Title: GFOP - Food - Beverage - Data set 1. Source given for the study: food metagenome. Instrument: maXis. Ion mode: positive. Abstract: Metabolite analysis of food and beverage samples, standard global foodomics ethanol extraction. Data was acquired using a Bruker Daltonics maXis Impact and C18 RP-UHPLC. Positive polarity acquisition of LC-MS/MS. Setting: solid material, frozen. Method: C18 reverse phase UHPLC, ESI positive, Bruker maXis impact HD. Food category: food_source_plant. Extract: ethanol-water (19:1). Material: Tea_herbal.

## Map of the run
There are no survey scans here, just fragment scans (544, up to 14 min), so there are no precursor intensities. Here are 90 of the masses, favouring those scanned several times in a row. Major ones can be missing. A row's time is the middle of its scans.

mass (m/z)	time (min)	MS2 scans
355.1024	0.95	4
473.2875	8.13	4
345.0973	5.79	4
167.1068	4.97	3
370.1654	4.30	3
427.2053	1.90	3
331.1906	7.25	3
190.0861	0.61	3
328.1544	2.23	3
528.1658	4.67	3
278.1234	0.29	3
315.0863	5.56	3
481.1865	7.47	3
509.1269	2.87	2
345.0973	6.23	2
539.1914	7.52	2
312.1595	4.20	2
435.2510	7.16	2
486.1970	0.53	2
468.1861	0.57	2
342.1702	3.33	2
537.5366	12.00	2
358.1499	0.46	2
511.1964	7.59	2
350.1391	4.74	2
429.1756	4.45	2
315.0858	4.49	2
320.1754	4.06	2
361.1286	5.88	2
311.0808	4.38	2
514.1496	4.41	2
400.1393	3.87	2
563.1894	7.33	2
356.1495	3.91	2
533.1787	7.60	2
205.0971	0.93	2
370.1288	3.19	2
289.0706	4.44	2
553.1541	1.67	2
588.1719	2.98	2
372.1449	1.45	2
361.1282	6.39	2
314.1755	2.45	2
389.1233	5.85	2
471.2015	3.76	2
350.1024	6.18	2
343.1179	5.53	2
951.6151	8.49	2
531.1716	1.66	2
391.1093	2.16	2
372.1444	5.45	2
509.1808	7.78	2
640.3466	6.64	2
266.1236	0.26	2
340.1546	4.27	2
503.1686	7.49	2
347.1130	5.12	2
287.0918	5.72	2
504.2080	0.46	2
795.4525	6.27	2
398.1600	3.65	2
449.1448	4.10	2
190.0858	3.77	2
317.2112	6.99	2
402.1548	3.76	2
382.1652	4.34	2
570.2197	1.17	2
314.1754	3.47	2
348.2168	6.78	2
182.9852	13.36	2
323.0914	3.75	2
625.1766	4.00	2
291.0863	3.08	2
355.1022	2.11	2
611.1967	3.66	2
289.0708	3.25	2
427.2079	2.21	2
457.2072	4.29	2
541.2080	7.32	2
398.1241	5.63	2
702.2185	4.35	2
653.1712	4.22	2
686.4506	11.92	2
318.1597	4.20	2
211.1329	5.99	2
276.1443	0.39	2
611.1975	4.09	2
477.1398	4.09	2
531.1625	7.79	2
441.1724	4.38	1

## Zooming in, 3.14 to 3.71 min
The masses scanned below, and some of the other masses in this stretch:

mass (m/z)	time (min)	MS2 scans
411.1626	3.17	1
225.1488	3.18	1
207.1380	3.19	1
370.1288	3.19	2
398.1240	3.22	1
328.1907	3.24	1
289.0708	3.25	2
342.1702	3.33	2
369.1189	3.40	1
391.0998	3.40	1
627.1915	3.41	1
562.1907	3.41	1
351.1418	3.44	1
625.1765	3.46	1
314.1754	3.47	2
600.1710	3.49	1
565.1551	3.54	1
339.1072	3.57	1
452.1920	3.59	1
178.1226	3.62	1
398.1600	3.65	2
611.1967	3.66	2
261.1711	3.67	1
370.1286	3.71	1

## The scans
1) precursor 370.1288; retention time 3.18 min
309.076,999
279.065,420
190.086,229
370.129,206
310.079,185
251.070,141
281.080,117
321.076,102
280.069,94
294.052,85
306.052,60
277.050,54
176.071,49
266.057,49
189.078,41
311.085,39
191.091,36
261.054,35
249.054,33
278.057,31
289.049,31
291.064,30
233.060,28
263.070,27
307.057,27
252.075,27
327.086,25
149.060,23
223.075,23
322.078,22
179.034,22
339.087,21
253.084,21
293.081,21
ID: Tentatively COc1ccc2c(c1O)C(=O)OC2C1c2cc3c(cc2CCN1C)OCO3 or a related isomer (C20H19NO6, [M+H]+). Confidence 0.52.
Ranked candidates for C20H19NO6 [M+H]+:
  COc1ccc2c(c1O)C(=O)OC2C1c2cc3c(cc2CCN1C)OCO3 (40%)
  COc1c(O)ccc2c1C(=O)OC2C1c2cc3c(cc2CCN1C)OCO3 (4%)
  not listed (56%)
Assigned peaks:
  370.129: C20H20NO6+ (precursor)
  321.076: C19H13O5+
  309.076: C18H13O5+
  279.065: C17H11O4+
  277.050: C17H9O4+
  251.070: C16H11O3+
  190.086: C11H12NO2+
  176.071: C10H10NO2+

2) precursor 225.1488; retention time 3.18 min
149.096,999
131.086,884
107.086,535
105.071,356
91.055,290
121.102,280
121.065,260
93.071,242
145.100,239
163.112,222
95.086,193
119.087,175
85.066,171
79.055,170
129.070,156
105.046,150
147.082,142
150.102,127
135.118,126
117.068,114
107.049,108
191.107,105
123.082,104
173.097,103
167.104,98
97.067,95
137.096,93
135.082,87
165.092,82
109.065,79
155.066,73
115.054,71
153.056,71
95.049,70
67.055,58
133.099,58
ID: The ion is C13H21O3+. Confidence 1.00.
Assigned peaks:
  191.107: C12H15O2+
  173.097: C12H13O+
  165.092: C10H13O2+
  163.112: C11H15O+
  153.056: C8H9O3+
  149.096: C10H13O+
  147.082: C10H11O+
  137.096: C9H13O+
  135.118: C10H15+
  131.086: C10H11+
  129.070: C10H9+
  123.082: C8H11O+
  121.102: C9H13+
  121.065: C8H9O+
  119.087: C9H11+
  115.054: C9H7+
  109.065: C7H9O+
  107.086: C8H11+
  107.049: C7H7O+
  105.071: C8H9+
  95.086: C7H11+
  95.049: C6H7O+
  91.055: C7H7+
  85.066: C5H9O+
  67.055: C5H7+

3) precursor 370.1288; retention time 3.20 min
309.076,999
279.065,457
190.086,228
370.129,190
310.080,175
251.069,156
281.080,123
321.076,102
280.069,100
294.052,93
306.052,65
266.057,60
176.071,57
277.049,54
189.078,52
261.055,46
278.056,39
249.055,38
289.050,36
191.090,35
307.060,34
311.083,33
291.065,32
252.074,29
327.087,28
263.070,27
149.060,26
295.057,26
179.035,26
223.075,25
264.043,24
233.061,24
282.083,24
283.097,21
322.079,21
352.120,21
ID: Tentatively COc1ccc2c(c1O)C(=O)OC2C1c2cc3c(cc2CCN1C)OCO3 or a related isomer (C20H19NO6, [M+H]+). Confidence 0.52.
Ranked candidates for C20H19NO6 [M+H]+:
  COc1ccc2c(c1O)C(=O)OC2C1c2cc3c(cc2CCN1C)OCO3 (40%)
  COc1c(O)ccc2c1C(=O)OC2C1c2cc3c(cc2CCN1C)OCO3 (4%)
  not listed (56%)
Assigned peaks:
  370.129: C20H20NO6+ (precursor)
  321.076: C19H13O5+
  309.076: C18H13O5+
  279.065: C17H11O4+
  261.055: C17H9O3+
  190.086: C11H12NO2+
  176.071: C10H10NO2+

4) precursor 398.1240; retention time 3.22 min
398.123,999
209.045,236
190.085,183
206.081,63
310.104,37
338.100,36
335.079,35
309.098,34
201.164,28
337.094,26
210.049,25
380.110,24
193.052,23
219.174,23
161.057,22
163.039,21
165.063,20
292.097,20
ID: Unassigned.

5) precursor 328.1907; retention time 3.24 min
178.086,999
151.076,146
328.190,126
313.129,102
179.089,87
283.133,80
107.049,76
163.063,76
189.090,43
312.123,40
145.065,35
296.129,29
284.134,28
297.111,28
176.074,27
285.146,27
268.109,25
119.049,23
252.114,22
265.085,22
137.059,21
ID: The ion is C20H26NO3+. Confidence 1.00.
Assigned peaks:
  328.190: C20H26NO3+ (precursor)
  283.133: C18H19O3+
  178.086: C10H12NO2+
  151.076: C9H11O2+
  107.049: C7H7O+

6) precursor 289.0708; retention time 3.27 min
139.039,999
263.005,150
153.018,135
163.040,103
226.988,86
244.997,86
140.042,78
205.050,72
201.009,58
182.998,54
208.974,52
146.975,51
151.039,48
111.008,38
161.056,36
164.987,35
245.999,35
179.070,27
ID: The ion is C15H13O6+. Confidence 1.00. Class: Flavonoids.
Assigned peaks:
  205.050: C11H9O4+
  163.040: C9H7O3+
  153.018: C7H5O4+
  151.039: C8H7O3+
  139.039: C7H7O3+

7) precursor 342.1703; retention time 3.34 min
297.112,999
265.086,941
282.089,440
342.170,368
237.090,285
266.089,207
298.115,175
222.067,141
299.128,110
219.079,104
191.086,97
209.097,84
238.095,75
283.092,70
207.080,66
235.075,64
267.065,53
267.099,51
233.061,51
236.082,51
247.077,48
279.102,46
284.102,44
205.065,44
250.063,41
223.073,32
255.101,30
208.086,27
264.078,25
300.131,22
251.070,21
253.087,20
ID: The ion is C20H24NO4+. Confidence 1.00. Class: Aporphines.
Assigned peaks:
  342.170: C20H24NO4+ (precursor)
  299.128: C18H19O4+
  297.112: C18H17O4+
  282.089: C17H14O4+•
  279.102: C18H15O3+
  265.086: C17H13O3+
  247.077: C17H11O2+
  209.097: C15H13O+
  207.080: C15H11O+
  191.086: C15H11+

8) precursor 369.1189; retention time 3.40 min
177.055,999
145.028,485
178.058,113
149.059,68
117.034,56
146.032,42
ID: C17H20O9, seen as [M+H]+. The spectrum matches 4-Feruloylquinic acid, C1(O)CC(O)(C(=O)O)CC(O)C1OC(=O)C=Cc1ccc(O)c(OC)c1 (MSI level 2). The isomer 3-O-Feruloylquinic acid (COc1cc(C=CC(=O)OC2CC(O)(C(=O)O)CC(O)C2O)ccc1O) fits about as well.
Assigned peaks:
  177.055: C10H9O3+
  149.059: C9H9O2+
  145.028: C9H5O2+
  117.034: C8H5O+

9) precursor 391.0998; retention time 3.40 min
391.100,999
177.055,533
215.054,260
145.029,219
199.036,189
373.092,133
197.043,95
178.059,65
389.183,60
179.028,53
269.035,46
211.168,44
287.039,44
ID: Elutes with scan 8, and the two masses fit one molecule, C17H20O9, as [M+H]+ there and [M+Na]+ here. From this scan alone: [M+Na]+ of C17H20O9; best candidate, uncertain: 3-O-Feruloylquinic acid, COc1cc(C=CC(=O)OC2CC(O)(C(=O)O)CC(O)C2O)ccc1O. Confidence 0.70. Class: Organooxygen compounds.
Ranked candidates for C17H20O9 [M+Na]+:
  3-O-Feruloylquinic acid, COc1cc(C=CC(=O)OC2CC(O)(C(=O)O)CC(O)C2O)ccc1O (70%)
  4-Feruloylquinic acid, COc1cc(C=CC(=O)OC2C(O)CC(O)(C(=O)O)CC2O)ccc1O (9%)
  not listed (21%)
Assigned peaks:
  391.100: C17H20NaO9+ (precursor)
  287.039: C11H11O9+
  215.054: C7H12NaO6+
  197.043: C7H10NaO5+
  177.055: C10H9O3+
  145.029: C9H5O2+

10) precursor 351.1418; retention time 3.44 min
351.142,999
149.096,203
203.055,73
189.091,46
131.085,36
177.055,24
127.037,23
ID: C16H24NaO7+; most likely C16H24O7 as [M+Na]+. No structure assigned. Confidence 0.98.
Assigned peaks:
  351.142: C16H24NaO7+ (precursor)
  203.055: C8H11O6+
  189.091: C12H13O2+
  177.055: C10H9O3+
  149.096: C10H13O+
  131.085: C10H11+
  127.037: C4H8NaO3+

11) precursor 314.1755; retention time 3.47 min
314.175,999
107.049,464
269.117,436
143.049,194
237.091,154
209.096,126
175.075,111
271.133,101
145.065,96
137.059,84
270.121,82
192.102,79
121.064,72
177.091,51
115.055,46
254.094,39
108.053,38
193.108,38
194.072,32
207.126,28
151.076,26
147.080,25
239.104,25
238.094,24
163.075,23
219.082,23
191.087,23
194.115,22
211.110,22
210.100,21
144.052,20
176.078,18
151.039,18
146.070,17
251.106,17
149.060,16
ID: Tentatively Lotusine, COc1cc2c(cc1O)CC[N+](C)(C)C2Cc1ccc(O)cc1 or a related isomer (C19H24NO3, [M]+). Confidence 0.58. Class: Isoquinolines and derivatives.
Assigned peaks:
  314.175: C19H24NO3+ (precursor)
  271.133: C17H19O3+
  269.117: C17H17O3+
  237.091: C16H13O2+
  219.082: C16H11O+
  209.096: C15H13O+
  192.102: C11H14NO2+
  177.091: C11H13O2+
  175.075: C11H11O2+
  163.075: C10H11O2+
  151.076: C9H11O2+
  147.080: C10H11O+
  145.065: C10H9O+
  143.049: C10H7O+
  137.059: C8H9O2+
  121.064: C8H9O+
  107.049: C7H7O+

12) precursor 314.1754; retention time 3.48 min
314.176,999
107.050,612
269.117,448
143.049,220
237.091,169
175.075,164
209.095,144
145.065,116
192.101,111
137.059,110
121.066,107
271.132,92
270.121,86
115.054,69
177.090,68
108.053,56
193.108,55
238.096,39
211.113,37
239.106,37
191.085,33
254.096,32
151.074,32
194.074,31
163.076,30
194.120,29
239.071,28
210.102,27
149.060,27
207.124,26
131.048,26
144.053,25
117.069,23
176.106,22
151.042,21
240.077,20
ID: Tentatively Lotusine, COc1cc2c(cc1O)CC[N+](C)(C)C2Cc1ccc(O)cc1 or a related isomer (C19H24NO3, [M]+). Confidence 0.58.
Assigned peaks:
  314.176: C19H24NO3+ (precursor)
  269.117: C17H17O3+
  237.091: C16H13O2+
  211.113: C15H15O+
  209.095: C15H13O+
  192.101: C11H14NO2+
  175.075: C11H11O2+
  163.076: C10H11O2+
  149.060: C9H9O2+
  145.065: C10H9O+
  143.049: C10H7O+
  137.059: C8H9O2+
  121.066: C8H9O+
  115.054: C9H7+
  107.050: C7H7O+

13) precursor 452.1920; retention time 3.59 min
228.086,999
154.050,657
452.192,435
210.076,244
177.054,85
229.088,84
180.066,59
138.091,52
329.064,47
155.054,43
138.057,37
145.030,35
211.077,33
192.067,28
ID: Low-mass fragments fit 154.050 C7H8NO3+, 138.091 C8H12NO+.

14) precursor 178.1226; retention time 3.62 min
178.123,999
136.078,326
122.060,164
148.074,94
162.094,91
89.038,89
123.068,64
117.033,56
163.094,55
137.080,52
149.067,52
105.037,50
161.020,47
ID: C11H16NO+; most likely C11H15NO as [M+H]+. No structure assigned.

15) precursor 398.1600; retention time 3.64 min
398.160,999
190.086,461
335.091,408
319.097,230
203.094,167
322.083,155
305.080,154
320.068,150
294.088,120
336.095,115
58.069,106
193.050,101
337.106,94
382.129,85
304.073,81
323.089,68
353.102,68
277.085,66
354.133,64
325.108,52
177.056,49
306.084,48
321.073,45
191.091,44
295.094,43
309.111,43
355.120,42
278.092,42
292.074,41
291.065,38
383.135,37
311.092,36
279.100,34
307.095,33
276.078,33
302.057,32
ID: The ion is C22H24NO6+. Confidence 0.99.
Ranked candidates:
  COc1ccc2c(c1OC)C(=O)OC2C1c2cc3c(cc2CC[N+]1(C)C)OCO3 as [M]+ (26%)
  COc1ccc2c(c1OC)C(=O)OC2C1c2c(cc3c(c2C)OCO3)CCN1C as [M+H]+ (6%)
  not listed (68%)
Assigned peaks:
  398.160: C22H24NO6+ (precursor)
  382.129: C21H20NO6+
  354.133: C20H20NO5+
  353.102: C20H17O6+
  335.091: C20H15O5+
  325.108: C19H17O5+
  322.083: C19H14O5+•
  320.068: C19H12O5+•
  319.097: C20H15O4+
  311.092: C18H15O5+
  304.073: C19H12O4+•
  203.094: C12H13NO2+•
  193.050: C10H9O4+
  190.086: C11H12NO2+
  177.056: C10H9O3+

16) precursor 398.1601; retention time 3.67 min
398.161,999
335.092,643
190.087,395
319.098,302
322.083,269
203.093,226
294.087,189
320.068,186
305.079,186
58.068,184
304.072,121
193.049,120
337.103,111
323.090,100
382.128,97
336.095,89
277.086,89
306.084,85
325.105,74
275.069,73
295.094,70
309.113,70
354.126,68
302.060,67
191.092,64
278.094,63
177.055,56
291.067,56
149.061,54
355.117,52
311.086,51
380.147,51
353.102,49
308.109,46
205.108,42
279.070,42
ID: The ion is C22H24NO6+. Confidence 0.99.
Ranked candidates:
  COc1ccc2c(c1OC)C(=O)OC2C1c2cc3c(cc2CC[N+]1(C)C)OCO3 as [M]+ (26%)
  COc1ccc2c(c1OC)C(=O)OC2C1c2c(cc3c(c2C)OCO3)CCN1C as [M+H]+ (6%)
  not listed (68%)
Assigned peaks:
  398.161: C22H24NO6+ (precursor)
  382.128: C21H20NO6+
  355.117: C20H19O6+
  353.102: C20H17O6+
  335.092: C20H15O5+
  320.068: C19H12O5+•
  319.098: C20H15O4+
  309.113: C19H17O4+
  308.109: C22H14NO+
  277.086: C18H13O3+
  205.108: C9H17O5+
  203.093: C12H13NO2+•
  190.087: C11H12NO2+
  177.055: C10H9O3+

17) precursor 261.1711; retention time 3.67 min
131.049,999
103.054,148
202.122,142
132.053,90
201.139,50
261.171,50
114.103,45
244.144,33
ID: C14H21N4O+; most likely C14H20N4O as [M+H]+. No structure assigned. Confidence 0.98. Class: Cinnamic acids and derivatives.
Ranked candidates for C14H20N4O [M+H]+:
  N-[4-(diaminomethylideneamino)butyl]-3-phenylprop-2-enamide, N=C(N)NCCCCNC(=O)C=Cc1ccccc1 (in silico) (23%)
  not listed (77%)
Assigned peaks:
  261.171: C14H21N4O+ (precursor)
  202.122: C13H16NO+
  201.139: C13H17N2+
  131.049: C9H7O+
  114.103: C5H12N3+
  103.054: C8H7+

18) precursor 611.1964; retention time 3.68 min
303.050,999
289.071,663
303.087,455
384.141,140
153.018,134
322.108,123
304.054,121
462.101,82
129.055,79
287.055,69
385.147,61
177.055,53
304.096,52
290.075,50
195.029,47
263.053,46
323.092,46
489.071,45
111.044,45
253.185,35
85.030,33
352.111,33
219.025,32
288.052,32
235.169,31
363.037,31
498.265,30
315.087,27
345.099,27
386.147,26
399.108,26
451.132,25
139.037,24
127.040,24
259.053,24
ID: Neohesperidin, COc1ccc(C2CC(=O)c3c(O)cc(OC4OC(CO)C(O)C(O)C4OC4OC(C)C(O)C(O)C4O)cc3O2)cc1O or a close isomer (C28H34O15, [M+H]+). Confidence 0.93. Class: Flavonoids.
Ranked candidates for C28H34O15 [M+H]+:
  Neohesperidin, COc1ccc(C2CC(=O)c3c(O)cc(OC4OC(CO)C(O)C(O)C4OC4OC(C)C(O)C(O)C4O)cc3O2)cc1O (48%)
  Hesperidin, COc1ccc(C2CC(=O)c3c(O)cc(OC4OC(COC5OC(C)C(O)C(O)C5O)C(O)C(O)C4O)cc3O2)cc1O (10%)
  COc1cc(O)cc(C2CC(=O)c3c(O)cc(OC4OC(CO)C(O)C(O)C4OC4OC(C)C(O)C(O)C4O)cc3O2)c1 (5%)
  not listed (37%)
Assigned peaks:
  384.141: C18H24O9+•
  323.092: C19H15O5+
  303.087: C16H15O6+
  303.050: C15H11O7+
  289.071: C15H13O6+
  287.055: C15H11O6+
  195.029: C9H7O5+
  177.055: C10H9O3+
  153.018: C7H5O4+
  129.055: C6H9O3+
  111.044: C6H7O2+

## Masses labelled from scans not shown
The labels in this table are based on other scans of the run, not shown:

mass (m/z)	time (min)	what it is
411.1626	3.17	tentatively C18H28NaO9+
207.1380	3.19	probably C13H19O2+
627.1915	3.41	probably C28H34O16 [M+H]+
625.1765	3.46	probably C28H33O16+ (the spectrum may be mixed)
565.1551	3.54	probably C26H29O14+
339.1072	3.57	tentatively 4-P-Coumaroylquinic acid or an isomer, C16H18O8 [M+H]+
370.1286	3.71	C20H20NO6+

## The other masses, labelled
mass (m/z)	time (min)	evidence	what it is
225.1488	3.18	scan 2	C13H21O3+
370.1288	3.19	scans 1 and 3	tentatively COc1ccc2c(c1O)C(=O)OC2C1c2cc3c(cc2CCN1C)OCO3 or an isomer, C20H19NO6 [M+H]+
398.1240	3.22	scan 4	unlabelled
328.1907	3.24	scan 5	C20H26NO3+
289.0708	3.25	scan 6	C15H13O6+
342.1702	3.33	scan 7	C20H24NO4+
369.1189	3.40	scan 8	putatively 4-Feruloylquinic acid or an isomer, C17H20O9 [M+H]+
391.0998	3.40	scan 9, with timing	tentatively 3-O-Feruloylquinic acid, C17H20O9 [M+Na]+, though it may just be [M+Na]+ of the molecule that gives 369.1189 (putatively 4-Feruloylquinic acid or an isomer)
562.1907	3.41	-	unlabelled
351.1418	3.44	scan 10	probably C16H24O7 [M+Na]+
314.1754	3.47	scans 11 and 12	tentatively Lotusine or an isomer, C19H24NO3 [M]+
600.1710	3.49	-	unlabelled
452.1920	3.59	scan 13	unlabelled
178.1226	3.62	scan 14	probably C11H15NO [M+H]+
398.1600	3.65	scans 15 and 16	C22H24NO6+
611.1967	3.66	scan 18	Neohesperidin or an isomer, C28H34O15 [M+H]+
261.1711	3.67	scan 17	probably C14H20N4O [M+H]+